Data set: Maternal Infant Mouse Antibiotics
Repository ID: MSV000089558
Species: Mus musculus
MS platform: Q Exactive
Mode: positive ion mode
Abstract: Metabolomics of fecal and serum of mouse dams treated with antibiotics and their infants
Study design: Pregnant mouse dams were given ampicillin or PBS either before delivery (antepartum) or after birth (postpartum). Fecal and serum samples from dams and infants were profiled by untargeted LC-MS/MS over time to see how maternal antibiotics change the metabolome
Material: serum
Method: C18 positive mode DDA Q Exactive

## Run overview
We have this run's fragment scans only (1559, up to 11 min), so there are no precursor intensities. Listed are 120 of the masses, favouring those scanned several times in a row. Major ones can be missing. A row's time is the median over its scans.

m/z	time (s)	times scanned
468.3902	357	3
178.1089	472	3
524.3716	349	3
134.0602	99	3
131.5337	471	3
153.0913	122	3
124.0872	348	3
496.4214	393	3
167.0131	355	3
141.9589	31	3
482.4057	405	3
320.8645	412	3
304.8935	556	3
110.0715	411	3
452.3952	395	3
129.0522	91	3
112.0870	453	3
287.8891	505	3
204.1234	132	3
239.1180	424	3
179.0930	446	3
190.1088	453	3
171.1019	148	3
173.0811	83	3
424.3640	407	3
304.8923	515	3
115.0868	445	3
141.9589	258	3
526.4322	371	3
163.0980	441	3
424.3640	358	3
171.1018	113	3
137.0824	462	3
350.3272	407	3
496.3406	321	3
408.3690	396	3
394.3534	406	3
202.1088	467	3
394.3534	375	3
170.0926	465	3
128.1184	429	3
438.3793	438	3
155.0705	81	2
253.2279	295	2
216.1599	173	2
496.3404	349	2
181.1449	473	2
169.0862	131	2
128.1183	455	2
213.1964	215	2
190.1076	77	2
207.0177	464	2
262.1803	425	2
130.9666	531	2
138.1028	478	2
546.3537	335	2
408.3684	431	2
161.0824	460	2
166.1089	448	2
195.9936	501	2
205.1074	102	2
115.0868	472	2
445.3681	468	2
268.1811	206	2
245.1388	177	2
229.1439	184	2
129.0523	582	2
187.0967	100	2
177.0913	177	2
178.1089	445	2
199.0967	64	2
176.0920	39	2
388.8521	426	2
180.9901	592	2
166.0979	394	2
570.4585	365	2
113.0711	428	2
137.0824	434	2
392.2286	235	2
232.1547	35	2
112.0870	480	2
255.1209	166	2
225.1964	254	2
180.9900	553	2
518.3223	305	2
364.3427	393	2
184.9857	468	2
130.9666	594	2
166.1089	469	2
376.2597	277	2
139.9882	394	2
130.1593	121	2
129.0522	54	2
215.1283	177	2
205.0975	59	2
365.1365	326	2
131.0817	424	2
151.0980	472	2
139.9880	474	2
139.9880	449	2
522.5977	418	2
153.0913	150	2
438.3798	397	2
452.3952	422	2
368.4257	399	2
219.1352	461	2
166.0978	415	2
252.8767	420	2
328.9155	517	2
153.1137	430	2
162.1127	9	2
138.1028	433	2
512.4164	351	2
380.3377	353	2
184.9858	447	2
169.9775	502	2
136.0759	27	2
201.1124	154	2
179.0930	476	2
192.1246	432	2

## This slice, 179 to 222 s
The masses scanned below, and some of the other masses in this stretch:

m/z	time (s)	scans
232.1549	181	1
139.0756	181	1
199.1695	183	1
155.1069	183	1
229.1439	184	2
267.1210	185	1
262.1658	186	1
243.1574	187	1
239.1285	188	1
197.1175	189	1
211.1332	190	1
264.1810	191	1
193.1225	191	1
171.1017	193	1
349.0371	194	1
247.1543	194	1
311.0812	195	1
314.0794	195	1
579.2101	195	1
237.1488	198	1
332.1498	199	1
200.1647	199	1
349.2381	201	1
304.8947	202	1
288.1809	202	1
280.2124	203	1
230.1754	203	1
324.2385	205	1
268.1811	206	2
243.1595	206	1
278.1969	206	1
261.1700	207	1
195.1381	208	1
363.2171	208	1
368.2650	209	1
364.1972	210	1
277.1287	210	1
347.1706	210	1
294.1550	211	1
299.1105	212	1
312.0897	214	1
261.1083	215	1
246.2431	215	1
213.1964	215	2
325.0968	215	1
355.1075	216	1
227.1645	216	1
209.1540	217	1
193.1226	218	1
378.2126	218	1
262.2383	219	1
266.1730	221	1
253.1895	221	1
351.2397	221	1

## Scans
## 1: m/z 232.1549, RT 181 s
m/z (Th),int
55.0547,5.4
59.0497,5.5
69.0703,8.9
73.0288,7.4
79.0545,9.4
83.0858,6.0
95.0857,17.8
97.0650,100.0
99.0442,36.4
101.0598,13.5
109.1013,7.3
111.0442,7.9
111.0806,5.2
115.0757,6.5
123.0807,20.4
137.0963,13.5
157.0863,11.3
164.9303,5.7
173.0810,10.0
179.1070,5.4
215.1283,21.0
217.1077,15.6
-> Composition C11H22NO4+; not identified further.
Peak formulas, by exact mass:
  m/z 55.0547 C4H7+
  m/z 59.0497 C3H7O+
  m/z 69.0703 C5H9+
  m/z 73.0288 C3H5O2+
  m/z 79.0545 C6H7+
  m/z 83.0858 C6H11+
  m/z 95.0857 C7H11+
  m/z 97.0650 C6H9O+
  m/z 99.0442 C5H7O2+
  m/z 101.0598 C5H9O2+
  m/z 109.1013 C8H13+
  m/z 111.0442 C6H7O2+
  m/z 111.0806 C7H11O+
  m/z 115.0757 C6H11O2+
  m/z 123.0807 C8H11O+
  m/z 137.0963 C9H13O+
  m/z 157.0863 C8H13O3+
  m/z 173.0810 C8H13O4+
  m/z 179.1070 C11H15O2+
  m/z 215.1283 C11H19O4+

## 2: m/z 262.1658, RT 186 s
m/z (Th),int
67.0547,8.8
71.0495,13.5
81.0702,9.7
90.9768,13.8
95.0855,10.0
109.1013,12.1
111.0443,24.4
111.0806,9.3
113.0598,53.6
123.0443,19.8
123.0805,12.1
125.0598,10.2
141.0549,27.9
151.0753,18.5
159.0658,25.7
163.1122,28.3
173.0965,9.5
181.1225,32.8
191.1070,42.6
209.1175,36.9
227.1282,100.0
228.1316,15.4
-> Likely formula C12H20O5 ([M+NH4]+, ion C12H24NO5+).
Peak formulas, by exact mass:
  m/z 67.0547 C5H7+
  m/z 71.0495 C4H7O+
  m/z 81.0702 C6H9+
  m/z 95.0855 C7H11+
  m/z 109.1013 C8H13+
  m/z 111.0443 C6H7O2+
  m/z 111.0806 C7H11O+
  m/z 113.0598 C6H9O2+
  m/z 123.0443 C7H7O2+
  m/z 123.0805 C8H11O+
  m/z 125.0598 C7H9O2+
  m/z 141.0549 C7H9O3+
  m/z 151.0753 C9H11O2+
  m/z 159.0658 C7H11O4+
  m/z 163.1122 C11H15O+
  m/z 173.0965 C12H13O+
  m/z 181.1225 C11H17O2+
  m/z 191.1070 C12H15O2+
  m/z 209.1175 C12H17O3+
  m/z 227.1282 C12H19O4+

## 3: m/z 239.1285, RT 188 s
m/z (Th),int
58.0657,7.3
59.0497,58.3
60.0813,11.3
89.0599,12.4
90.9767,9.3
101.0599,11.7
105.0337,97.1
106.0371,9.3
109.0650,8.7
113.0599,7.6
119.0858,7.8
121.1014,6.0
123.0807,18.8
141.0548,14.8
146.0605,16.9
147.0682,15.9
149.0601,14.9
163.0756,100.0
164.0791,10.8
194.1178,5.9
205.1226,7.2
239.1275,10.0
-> Likely formula C13H18O4 ([M+H]+, ion C13H19O4+).
Chance of each structure for C13H18O4 [M+H]+:
  0.13 1-(2-hydroxypropoxy)propan-2-yl benzoate, CC(O)COCC(C)OC(=O)c1ccccc1
  0.04 2-(2-hydroxypropoxy)propyl benzoate, CC(O)COC(C)COC(=O)c1ccccc1
  0.03 1-(1-hydroxypropan-2-yloxy)propan-2-yl benzoate, CC(CO)OCC(C)OC(=O)c1ccccc1
  0.80 not listed
Peak formulas, by exact mass:
  m/z 59.0497 C3H7O+
  m/z 89.0599 C4H9O2+
  m/z 101.0599 C5H9O2+
  m/z 105.0337 C7H5O+
  m/z 109.0650 C7H9O+
  m/z 113.0599 C6H9O2+
  m/z 119.0858 C9H11+
  m/z 121.1014 C9H13+
  m/z 123.0807 C8H11O+
  m/z 141.0548 C7H9O3+
  m/z 149.0601 C9H9O2+
  m/z 163.0756 C10H11O2+
  m/z 239.1275 precursor

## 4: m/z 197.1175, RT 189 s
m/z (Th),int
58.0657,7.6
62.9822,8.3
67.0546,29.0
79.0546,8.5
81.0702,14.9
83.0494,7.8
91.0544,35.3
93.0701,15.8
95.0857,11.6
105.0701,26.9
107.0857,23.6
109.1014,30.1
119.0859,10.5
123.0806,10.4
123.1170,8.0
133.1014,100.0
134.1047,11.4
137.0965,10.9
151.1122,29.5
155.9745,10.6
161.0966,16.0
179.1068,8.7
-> Composition C11H17O3+; not identified further.
Chance of each structure for C11H16O3 [M+H]+:
  0.26 Loliolide, CC1(C)CC(O)CC2(C)OC(=O)C=C12
  0.04 1-oxacyclododec-9-ene-2,12-dione, O=C1CC=CCCCCCCC(=O)O1
  0.70 not listed
Peak formulas, by exact mass:
  m/z 67.0546 C5H7+
  m/z 79.0546 C6H7+
  m/z 81.0702 C6H9+
  m/z 83.0494 C5H7O+
  m/z 91.0544 C7H7+
  m/z 93.0701 C7H9+
  m/z 95.0857 C7H11+
  m/z 105.0701 C8H9+
  m/z 107.0857 C8H11+
  m/z 109.1014 C8H13+
  m/z 119.0859 C9H11+
  m/z 123.0806 C8H11O+
  m/z 123.1170 C9H15+
  m/z 133.1014 C10H13+
  m/z 137.0965 C9H13O+
  m/z 151.1122 C10H15O+
  m/z 161.0966 C11H13O+
  m/z 179.1068 C11H15O2+

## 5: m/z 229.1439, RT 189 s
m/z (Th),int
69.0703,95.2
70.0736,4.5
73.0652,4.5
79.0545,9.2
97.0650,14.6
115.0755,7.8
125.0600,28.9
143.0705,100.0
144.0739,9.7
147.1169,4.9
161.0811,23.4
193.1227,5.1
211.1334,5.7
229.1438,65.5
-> Composition C12H21O4+; not identified further.
Peak formulas, by exact mass:
  m/z 69.0703 C5H9+
  m/z 73.0652 C4H9O+
  m/z 79.0545 C6H7+
  m/z 97.0650 C6H9O+
  m/z 115.0755 C6H11O2+
  m/z 125.0600 C7H9O2+
  m/z 143.0705 C7H11O3+
  m/z 147.1169 C11H15+
  m/z 161.0811 C7H13O4+
  m/z 193.1227 C12H17O2+
  m/z 211.1334 C12H19O3+
  m/z 229.1438 precursor

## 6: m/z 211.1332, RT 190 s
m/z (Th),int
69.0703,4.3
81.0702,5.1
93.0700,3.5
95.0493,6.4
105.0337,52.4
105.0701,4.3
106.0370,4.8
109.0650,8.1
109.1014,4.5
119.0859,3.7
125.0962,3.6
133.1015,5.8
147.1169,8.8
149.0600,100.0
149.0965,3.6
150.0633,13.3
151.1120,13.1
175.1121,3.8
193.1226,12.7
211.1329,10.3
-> Composition C12H19O3+; not identified further.
Peak formulas, by exact mass:
  m/z 69.0703 C5H9+
  m/z 81.0702 C6H9+
  m/z 95.0493 C6H7O+
  m/z 105.0337 C7H5O+
  m/z 105.0701 C8H9+
  m/z 109.0650 C7H9O+
  m/z 109.1014 C8H13+
  m/z 133.1015 C10H13+
  m/z 147.1169 C11H15+
  m/z 149.0600 C9H9O2+
  m/z 151.1120 C10H15O+
  m/z 193.1226 C12H17O2+
  m/z 211.1329 precursor

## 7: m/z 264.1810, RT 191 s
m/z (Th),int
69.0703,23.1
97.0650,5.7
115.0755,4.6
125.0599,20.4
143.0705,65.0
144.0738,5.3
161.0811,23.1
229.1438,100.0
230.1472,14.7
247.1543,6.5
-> Likely formula C12H22O5 ([M+NH4]+, ion C12H26NO5+).
Chance of each structure for C12H22O5 [M+NH4]+:
  0.14 9-(3-hydroxypropoxy)-9-oxononanoic acid, O=C(O)CCCCCCCC(=O)OCCCO
  0.08 9-(2-hydroxypropoxy)-9-oxononanoic acid, CC(O)COC(=O)CCCCCCCC(=O)O
  0.78 not listed
Peak formulas, by exact mass:
  m/z 69.0703 C5H9+
  m/z 97.0650 C6H9O+
  m/z 115.0755 C6H11O2+
  m/z 125.0599 C7H9O2+
  m/z 143.0705 C7H11O3+
  m/z 161.0811 C7H13O4+
  m/z 229.1438 C12H21O4+
  m/z 247.1543 C12H23O5+

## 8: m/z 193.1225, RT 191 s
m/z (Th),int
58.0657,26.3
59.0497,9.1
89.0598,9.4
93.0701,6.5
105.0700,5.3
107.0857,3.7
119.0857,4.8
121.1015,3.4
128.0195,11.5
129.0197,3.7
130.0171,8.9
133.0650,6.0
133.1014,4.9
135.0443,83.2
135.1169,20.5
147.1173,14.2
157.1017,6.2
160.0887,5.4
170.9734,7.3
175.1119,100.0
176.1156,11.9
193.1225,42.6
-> Composition C12H17O2+; not identified further.
Peak formulas, by exact mass:
  m/z 59.0497 C3H7O+
  m/z 93.0701 C7H9+
  m/z 105.0700 C8H9+
  m/z 119.0857 C9H11+
  m/z 133.0650 C9H9O+
  m/z 133.1014 C10H13+
  m/z 135.0443 C8H7O2+
  m/z 135.1169 C10H15+
  m/z 147.1173 C11H15+
  m/z 157.1017 C12H13+
  m/z 175.1119 C12H15O+
  m/z 193.1225 precursor

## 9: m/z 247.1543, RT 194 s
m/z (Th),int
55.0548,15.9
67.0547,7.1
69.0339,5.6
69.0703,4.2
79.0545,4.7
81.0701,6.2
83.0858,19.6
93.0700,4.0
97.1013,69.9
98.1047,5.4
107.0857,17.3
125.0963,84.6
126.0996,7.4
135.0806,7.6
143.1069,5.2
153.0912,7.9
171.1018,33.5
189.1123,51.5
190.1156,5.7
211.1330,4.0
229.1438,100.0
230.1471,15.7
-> Comes out with scan 7, and together they fit one molecule, C12H22O5, as [M+NH4]+ there and [M+H]+ here. The ion is then C12H23O5+.
Peak formulas, by exact mass:
  m/z 55.0548 C4H7+
  m/z 67.0547 C5H7+
  m/z 69.0703 C5H9+
  m/z 79.0545 C6H7+
  m/z 81.0701 C6H9+
  m/z 83.0858 C6H11+
  m/z 93.0700 C7H9+
  m/z 97.1013 C7H13+
  m/z 107.0857 C8H11+
  m/z 125.0963 C8H13O+
  m/z 135.0806 C9H11O+
  m/z 143.1069 C8H15O2+
  m/z 153.0912 C9H13O2+
  m/z 171.1018 C9H15O3+
  m/z 211.1330 C12H19O3+
  m/z 229.1438 C12H21O4+

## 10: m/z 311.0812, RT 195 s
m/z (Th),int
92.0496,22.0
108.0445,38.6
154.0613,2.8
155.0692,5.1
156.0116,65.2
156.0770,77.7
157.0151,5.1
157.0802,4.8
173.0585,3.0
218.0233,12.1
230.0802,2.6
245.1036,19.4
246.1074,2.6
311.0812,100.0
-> [M+H]+, C12H14N4O4S, COc1cc(NS(=O)(=O)c2ccc(N)cc2)nc(OC)n1, Sulfadimethoxine [level 2] Could also be Sulfadoxine (COc1ncnc(NS(=O)(=O)c2ccc(N)cc2)c1OC). Belongs to Benzene and substituted derivatives.
Peak formulas, by exact mass:
  m/z 92.0496 C6H6N+
  m/z 108.0445 C6H6NO+
  m/z 154.0613 C6H8N3O2+
  m/z 156.0116 C6H6NO2S+
  m/z 156.0770 C6H10N3O2+
  m/z 218.0233 C6H8N3O4S+
  m/z 245.1036 C12H13N4O2+
  m/z 311.0812 precursor

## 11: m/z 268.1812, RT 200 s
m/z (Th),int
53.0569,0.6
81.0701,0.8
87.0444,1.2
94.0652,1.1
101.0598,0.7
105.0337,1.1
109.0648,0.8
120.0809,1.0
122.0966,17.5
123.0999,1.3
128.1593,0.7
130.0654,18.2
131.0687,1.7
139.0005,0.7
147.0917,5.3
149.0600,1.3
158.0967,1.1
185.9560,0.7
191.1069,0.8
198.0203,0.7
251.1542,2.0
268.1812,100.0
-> Likely formula C17H21N3 ([M+H]+, ion C17H22N3+).
Peak formulas, by exact mass:
  m/z 81.0701 C6H9+
  m/z 94.0652 C6H8N+
  m/z 120.0809 C8H10N+
  m/z 122.0966 C8H12N+
  m/z 130.0654 C9H8N+
  m/z 147.0917 C9H11N2+
  m/z 158.0967 C11H12N+
  m/z 251.1542 C17H19N2+
  m/z 268.1812 precursor

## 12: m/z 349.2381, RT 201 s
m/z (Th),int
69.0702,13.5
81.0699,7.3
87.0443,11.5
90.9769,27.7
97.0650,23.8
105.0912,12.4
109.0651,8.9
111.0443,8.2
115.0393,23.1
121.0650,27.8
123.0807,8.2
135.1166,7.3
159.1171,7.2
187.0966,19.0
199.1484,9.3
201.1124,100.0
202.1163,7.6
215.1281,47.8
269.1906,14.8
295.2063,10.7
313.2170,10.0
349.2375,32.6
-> Likely formula C21H32O4 ([M+H]+, ion C21H33O4+).
Chance of each structure for C21H32O4 [M+H]+:
  0.21 20beta-dihydrocorticosterone, CC12CCC(=O)C=C1CCC1C2C(O)CC2(C)C(C(O)CO)CCC12
  0.14 17,20,21-Trihydroxypregn-4-en-3-one, CC12CCC(=O)C=C1CCC1C2CCC2(C)C1CCC2(O)C(O)CO
  0.07 CC12CCC(=O)C=C1C(OCCO)CC1C2CCC2(C)C(O)CCC12
  0.05 CC(O)C1(O)CCC2C3CC(O)C4=CC(=O)CCC4(C)C3CCC21C
  0.04 CC12CCC(=O)C=C1CC(C(O)CO)C1C2CCC2(C)C(O)CCC12
  0.49 not listed
Peak formulas, by exact mass:
  m/z 69.0702 C5H9+
  m/z 81.0699 C6H9+
  m/z 87.0443 C4H7O2+
  m/z 97.0650 C6H9O+
  m/z 105.0912 C5H13O2+
  m/z 109.0651 C7H9O+
  m/z 111.0443 C6H7O2+
  m/z 115.0393 C5H7O3+
  m/z 121.0650 C8H9O+
  m/z 123.0807 C8H11O+
  m/z 135.1166 C10H15+
  m/z 159.1171 C12H15+
  m/z 187.0966 C9H15O4+
  m/z 199.1484 C15H19+
  m/z 201.1124 C10H17O4+
  m/z 215.1281 C11H19O4+
  m/z 269.1906 C19H25O+
  m/z 295.2063 C21H27O+
  m/z 313.2170 C21H29O2+
  m/z 349.2375 precursor

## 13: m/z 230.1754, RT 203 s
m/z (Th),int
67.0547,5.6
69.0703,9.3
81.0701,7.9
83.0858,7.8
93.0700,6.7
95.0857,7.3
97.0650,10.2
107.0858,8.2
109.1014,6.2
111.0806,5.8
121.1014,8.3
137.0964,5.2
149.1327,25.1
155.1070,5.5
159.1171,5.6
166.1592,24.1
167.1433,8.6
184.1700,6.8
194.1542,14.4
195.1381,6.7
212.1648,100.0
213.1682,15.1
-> Likely formula C12H23NO3 ([M+H]+, ion C12H24NO3+). Likely class: Fatty Acyls.
Chance of each structure for C12H23NO3 [M+H]+:
  0.21 12-amino-12-oxododecanoic acid, NC(=O)CCCCCCCCCCC(=O)O (in silico)
  0.79 not listed
Peak formulas, by exact mass:
  m/z 67.0547 C5H7+
  m/z 69.0703 C5H9+
  m/z 81.0701 C6H9+
  m/z 83.0858 C6H11+
  m/z 93.0700 C7H9+
  m/z 95.0857 C7H11+
  m/z 97.0650 C6H9O+
  m/z 107.0858 C8H11+
  m/z 109.1014 C8H13+
  m/z 111.0806 C7H11O+
  m/z 121.1014 C9H13+
  m/z 137.0964 C9H13O+
  m/z 149.1327 C11H17+
  m/z 155.1070 C9H15O2+
  m/z 159.1171 C12H15+
  m/z 166.1592 C11H20N+
  m/z 167.1433 C11H19O+
  m/z 184.1700 C11H22NO+
  m/z 194.1542 C12H20NO+
  m/z 195.1381 C12H19O2+
  m/z 212.1648 C12H22NO2+

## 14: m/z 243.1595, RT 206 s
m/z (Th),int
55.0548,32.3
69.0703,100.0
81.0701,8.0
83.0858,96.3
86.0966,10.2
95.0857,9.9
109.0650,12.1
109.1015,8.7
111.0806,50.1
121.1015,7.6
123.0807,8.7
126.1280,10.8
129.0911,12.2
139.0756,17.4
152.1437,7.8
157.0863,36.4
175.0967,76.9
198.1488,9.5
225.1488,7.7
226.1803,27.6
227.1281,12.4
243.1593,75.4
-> Level 4: C13H23O4+.
Peak formulas, by exact mass:
  m/z 55.0548 C4H7+
  m/z 69.0703 C5H9+
  m/z 81.0701 C6H9+
  m/z 83.0858 C6H11+
  m/z 95.0857 C7H11+
  m/z 109.0650 C7H9O+
  m/z 109.1015 C8H13+
  m/z 111.0806 C7H11O+
  m/z 121.1015 C9H13+
  m/z 123.0807 C8H11O+
  m/z 129.0911 C7H13O2+
  m/z 139.0756 C8H11O2+
  m/z 157.0863 C8H13O3+
  m/z 175.0967 C8H15O4+
  m/z 225.1488 C13H21O3+
  m/z 227.1281 C12H19O4+
  m/z 243.1593 precursor

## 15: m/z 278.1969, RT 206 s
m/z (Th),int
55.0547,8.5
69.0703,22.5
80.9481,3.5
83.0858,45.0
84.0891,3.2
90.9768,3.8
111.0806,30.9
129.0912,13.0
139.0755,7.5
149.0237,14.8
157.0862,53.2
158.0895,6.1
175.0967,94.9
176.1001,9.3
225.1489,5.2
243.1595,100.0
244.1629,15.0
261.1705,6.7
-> Likely formula C13H24O5 ([M+NH4]+, ion C13H28NO5+). Likely class: Hydroxy acids and derivatives.
Chance of each structure for C13H24O5 [M+NH4]+:
  0.17 CC(C)(CO)COC(=O)CCCCCCC(=O)O (in silico)
  0.08 8-(5-hydroxypentoxy)-8-oxooctanoic acid, O=C(O)CCCCCCC(=O)OCCCCCO
  0.75 not listed
Peak formulas, by exact mass:
  m/z 55.0547 C4H7+
  m/z 69.0703 C5H9+
  m/z 83.0858 C6H11+
  m/z 111.0806 C7H11O+
  m/z 129.0912 C7H13O2+
  m/z 139.0755 C8H11O2+
  m/z 175.0967 C8H15O4+
  m/z 225.1489 C13H21O3+
  m/z 243.1595 C13H23O4+
  m/z 261.1705 C13H25O5+

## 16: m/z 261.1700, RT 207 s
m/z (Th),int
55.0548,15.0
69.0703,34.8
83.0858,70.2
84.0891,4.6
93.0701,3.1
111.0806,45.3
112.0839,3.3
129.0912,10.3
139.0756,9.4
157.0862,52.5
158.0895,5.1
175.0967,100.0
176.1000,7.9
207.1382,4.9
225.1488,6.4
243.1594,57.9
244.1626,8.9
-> Elutes with scan 15, and the two masses fit one molecule, C13H24O5, as [M+NH4]+ there and [M+H]+ here. So this ion is probably C13H25O5+.
Chance of each structure for C13H24O5 [M+H]+:
  0.12 CC(C)(CO)COC(=O)CCCCCCC(=O)O (in silico)
  0.06 8-(5-hydroxypentoxy)-8-oxooctanoic acid, O=C(O)CCCCCCC(=O)OCCCCCO
  0.82 not listed
Peak formulas, by exact mass:
  m/z 55.0548 C4H7+
  m/z 69.0703 C5H9+
  m/z 83.0858 C6H11+
  m/z 111.0806 C7H11O+
  m/z 129.0912 C7H13O2+
  m/z 139.0756 C8H11O2+
  m/z 157.0862 C8H13O3+
  m/z 175.0967 C8H15O4+
  m/z 207.1382 C13H19O2+
  m/z 225.1488 C13H21O3+
  m/z 243.1594 C13H23O4+

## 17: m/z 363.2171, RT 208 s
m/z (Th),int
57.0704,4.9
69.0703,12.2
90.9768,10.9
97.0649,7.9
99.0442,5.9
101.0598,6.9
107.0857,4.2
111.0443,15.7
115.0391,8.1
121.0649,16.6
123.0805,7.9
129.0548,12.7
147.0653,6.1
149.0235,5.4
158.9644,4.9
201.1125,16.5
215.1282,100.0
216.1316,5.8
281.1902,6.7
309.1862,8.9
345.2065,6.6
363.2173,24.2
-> Likely formula C21H30O5 ([M+H]+, ion C21H31O5+).
Peak formulas, by exact mass:
  m/z 57.0704 C4H9+
  m/z 69.0703 C5H9+
  m/z 97.0649 C6H9O+
  m/z 99.0442 C5H7O2+
  m/z 101.0598 C5H9O2+
  m/z 107.0857 C8H11+
  m/z 111.0443 C6H7O2+
  m/z 115.0391 C5H7O3+
  m/z 121.0649 C8H9O+
  m/z 123.0805 C8H11O+
  m/z 129.0548 C6H9O3+
  m/z 147.0653 C6H11O4+
  m/z 149.0235 C8H5O3+
  m/z 201.1125 C10H17O4+
  m/z 215.1282 C11H19O4+
  m/z 281.1902 C20H25O+
  m/z 309.1862 C21H25O2+
  m/z 345.2065 C21H29O4+
  m/z 363.2173 precursor

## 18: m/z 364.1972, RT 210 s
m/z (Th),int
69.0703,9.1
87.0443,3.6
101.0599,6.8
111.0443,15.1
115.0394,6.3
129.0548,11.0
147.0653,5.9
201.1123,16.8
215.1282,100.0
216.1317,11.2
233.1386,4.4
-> Likely formula C16H26O8 ([M+NH4]+, ion C16H30NO8+). Likely class: Carboxylic acids and derivatives.
Peak formulas, by exact mass:
  m/z 69.0703 C5H9+
  m/z 101.0599 C5H9O2+
  m/z 111.0443 C6H7O2+
  m/z 115.0394 C5H7O3+
  m/z 129.0548 C6H9O3+
  m/z 147.0653 C6H11O4+
  m/z 201.1123 C10H17O4+
  m/z 215.1282 C11H19O4+
  m/z 233.1386 C11H21O5+

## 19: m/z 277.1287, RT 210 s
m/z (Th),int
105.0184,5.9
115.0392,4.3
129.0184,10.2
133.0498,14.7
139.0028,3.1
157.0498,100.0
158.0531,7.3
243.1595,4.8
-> Level 2: Triethyl citrate | C12H20O7 | [M+H]+ | CCOC(=O)CC(O)(CC(=O)OCC)C(=O)OCC.
Peak formulas, by exact mass:
  m/z 105.0184 C3H5O4+
  m/z 115.0392 C5H7O3+
  m/z 129.0184 C5H5O4+
  m/z 133.0498 C5H9O4+
  m/z 157.0498 C7H9O4+

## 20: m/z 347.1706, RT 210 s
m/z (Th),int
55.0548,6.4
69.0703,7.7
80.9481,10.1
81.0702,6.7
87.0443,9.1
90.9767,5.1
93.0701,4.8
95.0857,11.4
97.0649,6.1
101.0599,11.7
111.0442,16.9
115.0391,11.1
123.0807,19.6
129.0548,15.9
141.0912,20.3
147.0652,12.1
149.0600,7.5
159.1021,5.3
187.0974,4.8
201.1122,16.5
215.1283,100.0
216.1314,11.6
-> Comes out with scan 18, and the two masses fit one molecule, C16H26O8, as [M+NH4]+ there and [M+H]+ here. The ion is then C16H27O8+.
Peak formulas, by exact mass:
  m/z 55.0548 C4H7+
  m/z 69.0703 C5H9+
  m/z 81.0702 C6H9+
  m/z 87.0443 C4H7O2+
  m/z 93.0701 C7H9+
  m/z 95.0857 C7H11+
  m/z 97.0649 C6H9O+
  m/z 101.0599 C5H9O2+
  m/z 111.0442 C6H7O2+
  m/z 115.0391 C5H7O3+
  m/z 123.0807 C8H11O+
  m/z 129.0548 C6H9O3+
  m/z 141.0912 C8H13O2+
  m/z 147.0652 C6H11O4+
  m/z 149.0600 C9H9O2+
  m/z 159.1021 C8H15O3+
  m/z 187.0974 C9H15O4+
  m/z 201.1122 C10H17O4+
  m/z 215.1283 C11H19O4+

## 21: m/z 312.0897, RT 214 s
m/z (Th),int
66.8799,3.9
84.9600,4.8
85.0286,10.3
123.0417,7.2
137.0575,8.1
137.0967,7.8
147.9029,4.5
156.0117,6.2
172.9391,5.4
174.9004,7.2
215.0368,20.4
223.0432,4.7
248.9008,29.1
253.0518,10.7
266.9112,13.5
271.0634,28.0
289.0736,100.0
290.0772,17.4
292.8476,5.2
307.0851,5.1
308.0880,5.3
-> By mass alone: 137.0967 C9H13O+, 85.0286 C4H5O2+.

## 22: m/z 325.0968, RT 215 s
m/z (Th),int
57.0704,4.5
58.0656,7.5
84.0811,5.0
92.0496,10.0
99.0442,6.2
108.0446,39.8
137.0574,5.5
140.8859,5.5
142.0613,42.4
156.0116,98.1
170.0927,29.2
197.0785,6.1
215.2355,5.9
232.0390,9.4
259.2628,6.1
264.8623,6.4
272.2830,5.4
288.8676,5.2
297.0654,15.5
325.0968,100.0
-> Likely formula C13H16N4O4S ([M+H]+, ion C13H17N4O4S+). Likely class: Benzene and substituted derivatives.
Chance of each structure for C13H16N4O4S [M+H]+:
  0.09 CCOc1nc(NS(=O)(=O)c2ccc(N)cc2)cc(OC)n1 (in silico)
  0.05 CCOc1cc(NS(=O)(=O)c2ccc(N)cc2)nc(OC)n1 (in silico)
  0.03 CCOc1cc(OC)nc(NS(=O)(=O)c2ccc(N)cc2)n1 (in silico)
  0.83 not listed
Peak formulas, by exact mass:
  m/z 57.0704 C4H9+
  m/z 58.0656 C3H8N+
  m/z 84.0811 C5H10N+
  m/z 92.0496 C6H6N+
  m/z 99.0442 C5H7O2+
  m/z 108.0446 C6H6NO+
  m/z 142.0613 C5H8N3O2+
  m/z 156.0116 C6H6NO2S+
  m/z 170.0927 C7H12N3O2+
  m/z 232.0390 C7H10N3O4S+
  m/z 297.0654 C11H13N4O4S+
  m/z 325.0968 precursor

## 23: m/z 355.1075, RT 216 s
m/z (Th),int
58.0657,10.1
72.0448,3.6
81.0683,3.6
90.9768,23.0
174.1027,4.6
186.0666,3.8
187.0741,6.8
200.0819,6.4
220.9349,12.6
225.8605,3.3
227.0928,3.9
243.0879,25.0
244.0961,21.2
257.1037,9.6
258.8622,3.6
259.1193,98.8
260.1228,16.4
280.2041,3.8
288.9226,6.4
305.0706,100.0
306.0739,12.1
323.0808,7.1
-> Likely formula C14H18N4O5S ([M+H]+, ion C14H19N4O5S+).
Peak formulas, by exact mass:
  m/z 58.0657 C3H8N+
  m/z 174.1027 C10H12N3+
  m/z 200.0819 C11H10N3O+
  m/z 243.0879 C12H11N4O2+
  m/z 244.0961 C12H12N4O2+•
  m/z 257.1037 C13H13N4O2+
  m/z 259.1193 C13H15N4O2+
  m/z 305.0706 C13H13N4O3S+
  m/z 323.0808 C13H15N4O4S+

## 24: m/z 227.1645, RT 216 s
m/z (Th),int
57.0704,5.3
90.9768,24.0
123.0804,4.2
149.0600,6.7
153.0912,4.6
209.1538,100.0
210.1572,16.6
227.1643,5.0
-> Composition C13H23O3+; not identified further.
Peak formulas, by exact mass:
  m/z 57.0704 C4H9+
  m/z 123.0804 C8H11O+
  m/z 153.0912 C9H13O2+
  m/z 209.1538 C13H21O2+
  m/z 227.1643 precursor

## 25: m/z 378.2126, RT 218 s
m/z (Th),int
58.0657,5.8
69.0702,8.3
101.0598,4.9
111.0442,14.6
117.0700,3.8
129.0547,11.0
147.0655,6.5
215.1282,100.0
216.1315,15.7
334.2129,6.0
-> Likely formula C17H28O8 ([M+NH4]+, ion C17H32NO8+).
Chance of each structure for C17H28O8 [M+NH4]+:
  0.48 CC(C)(COC(=O)CCCCC(=O)O)COC(=O)CCCCC(=O)O
  0.11 6-[5-(5-carboxypentanoyloxy)pentoxy]-6-oxohexanoic acid, O=C(O)CCCCC(=O)OCCCCCOC(=O)CCCCC(=O)O
  0.06 6-[3-(5-carboxypentanoyloxy)pentoxy]-6-oxohexanoic acid, CCC(CCOC(=O)CCCCC(=O)O)OC(=O)CCCCC(=O)O
  0.05 6-[4-(5-carboxypentanoyloxy)pentoxy]-6-oxohexanoic acid, CC(CCCOC(=O)CCCCC(=O)O)OC(=O)CCCCC(=O)O
  0.04 6-[2-(5-carboxypentanoyloxy)pentoxy]-6-oxohexanoic acid, CCCC(COC(=O)CCCCC(=O)O)OC(=O)CCCCC(=O)O
  0.26 not listed
Peak formulas, by exact mass:
  m/z 69.0702 C5H9+
  m/z 101.0598 C5H9O2+
  m/z 111.0442 C6H7O2+
  m/z 129.0547 C6H9O3+
  m/z 147.0655 C6H11O4+
  m/z 215.1282 C11H19O4+

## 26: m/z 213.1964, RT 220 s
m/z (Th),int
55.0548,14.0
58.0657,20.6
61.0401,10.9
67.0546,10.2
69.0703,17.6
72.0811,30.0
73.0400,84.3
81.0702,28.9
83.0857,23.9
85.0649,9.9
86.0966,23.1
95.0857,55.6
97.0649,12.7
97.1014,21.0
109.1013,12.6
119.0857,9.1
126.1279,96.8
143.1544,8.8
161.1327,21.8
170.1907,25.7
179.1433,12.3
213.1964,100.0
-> Likely formula C12H24N2O ([M+H]+, ion C12H25N2O+).
Chance of each structure for C12H24N2O [M+H]+:
  0.20 C=CCCCCCCCCCNC(N)=O (in silico)
  0.80 not listed
Peak formulas, by exact mass:
  m/z 55.0548 C4H7+
  m/z 58.0657 C3H8N+
  m/z 67.0546 C5H7+
  m/z 69.0703 C5H9+
  m/z 72.0811 C4H10N+
  m/z 73.0400 C2H5N2O+
  m/z 81.0702 C6H9+
  m/z 83.0857 C6H11+
  m/z 85.0649 C5H9O+
  m/z 86.0966 C5H12N+
  m/z 95.0857 C7H11+
  m/z 97.0649 C6H9O+
  m/z 97.1014 C7H13+
  m/z 109.1013 C8H13+
  m/z 126.1279 C8H16N+
  m/z 143.1544 C8H19N2+
  m/z 170.1907 C11H24N+
  m/z 213.1964 precursor

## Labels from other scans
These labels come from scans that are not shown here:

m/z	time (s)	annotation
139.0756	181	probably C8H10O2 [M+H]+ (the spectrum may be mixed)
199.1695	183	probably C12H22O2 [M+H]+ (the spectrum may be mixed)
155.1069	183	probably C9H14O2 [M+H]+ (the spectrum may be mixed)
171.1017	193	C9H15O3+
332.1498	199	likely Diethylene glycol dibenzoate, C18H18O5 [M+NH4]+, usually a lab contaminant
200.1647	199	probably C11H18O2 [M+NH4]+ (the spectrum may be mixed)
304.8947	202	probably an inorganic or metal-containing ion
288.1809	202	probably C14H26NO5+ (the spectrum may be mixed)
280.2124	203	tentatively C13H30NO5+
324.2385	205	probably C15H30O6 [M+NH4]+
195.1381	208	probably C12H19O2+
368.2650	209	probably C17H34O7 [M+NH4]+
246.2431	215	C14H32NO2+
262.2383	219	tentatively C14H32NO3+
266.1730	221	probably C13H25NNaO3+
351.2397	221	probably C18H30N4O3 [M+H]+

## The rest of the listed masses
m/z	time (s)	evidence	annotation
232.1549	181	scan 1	C11H22NO4+
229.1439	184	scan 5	C12H21O4+
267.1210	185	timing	probably [M+Na]+ of the molecule that gives 262.1658 (C12H20O5)
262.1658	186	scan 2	probably C12H20O5 [M+NH4]+
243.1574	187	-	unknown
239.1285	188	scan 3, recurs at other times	probably C13H18O4 [M+H]+ (perhaps background, or a peak's tail)
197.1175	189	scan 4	C11H17O3+
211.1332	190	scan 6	C12H19O3+
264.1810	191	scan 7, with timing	probably [M+NH4]+ of the molecule that gives 247.1543 (C12H22O5)
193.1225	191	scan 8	C12H17O2+
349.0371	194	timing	probably [M+K]+ of the molecule that gives 311.0812 (putatively Sulfadimethoxine or an isomer), often an added standard
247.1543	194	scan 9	probably C12H22O5 [M+H]+
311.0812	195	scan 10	putatively Sulfadimethoxine or an isomer, C12H14N4O4S [M+H]+, often an added standard
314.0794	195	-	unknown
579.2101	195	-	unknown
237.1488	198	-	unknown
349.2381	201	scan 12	probably C21H32O4 [M+H]+
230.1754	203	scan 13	probably C12H23NO3 [M+H]+
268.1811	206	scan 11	probably C17H21N3 [M+H]+
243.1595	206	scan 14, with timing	probably [M+H-H2O]+ of the molecule that gives 261.1700 (C13H24O5)
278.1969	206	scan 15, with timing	probably [M+NH4]+ of the molecule that gives 261.1700 (C13H24O5)
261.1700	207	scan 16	probably C13H24O5 [M+H]+
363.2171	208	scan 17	probably C21H30O5 [M+H]+
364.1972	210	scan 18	probably C16H26O8 [M+NH4]+
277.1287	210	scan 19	putatively Triethyl citrate, C12H20O7 [M+H]+, usually a lab contaminant
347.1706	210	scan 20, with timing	probably [M+H]+ of the molecule that gives 364.1972 (C16H26O8)
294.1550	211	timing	probably [M+NH4]+ of the molecule that gives 277.1287 (putatively Triethyl citrate), usually a lab contaminant
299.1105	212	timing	probably [M+Na]+ of the molecule that gives 277.1287 (putatively Triethyl citrate), usually a lab contaminant
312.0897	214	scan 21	unknown
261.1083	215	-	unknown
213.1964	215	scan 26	probably C12H24N2O [M+H]+
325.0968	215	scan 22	probably C13H16N4O4S [M+H]+
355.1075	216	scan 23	probably C14H18N4O5S [M+H]+
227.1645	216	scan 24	C13H23O3+
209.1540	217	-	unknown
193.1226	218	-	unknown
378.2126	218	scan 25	probably C17H28O8 [M+NH4]+
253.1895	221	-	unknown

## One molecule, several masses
- At 186 s, 2 masses probably come from one molecule, C12H20O5: 262.1658 [M+NH4]+ and 267.1210 [M+Na]+.
- At 194 s, 2 masses probably come from one molecule, C12H22O5: 247.1543 [M+H]+ and 264.1810 [M+NH4]+.
- At 195 s, 2 masses probably come from one molecule, putatively Sulfadimethoxine or an isomer (C12H14N4O4S), often an added standard: 311.0812 [M+H]+ and 349.0371 [M+K]+.
- At 207 s, 3 masses probably come from one molecule, C13H24O5: 261.1700 [M+H]+, 278.1969 [M+NH4]+ and 243.1595 [M+H-H2O]+.
- At 210 s, 2 masses probably come from one molecule, C16H26O8: 364.1972 [M+NH4]+ and 347.1706 [M+H]+.
- At 210 s, 3 masses probably come from one molecule, putatively Triethyl citrate (C12H20O7), usually a lab contaminant: 277.1287 [M+H]+, 299.1105 [M+Na]+ and 294.1550 [M+NH4]+.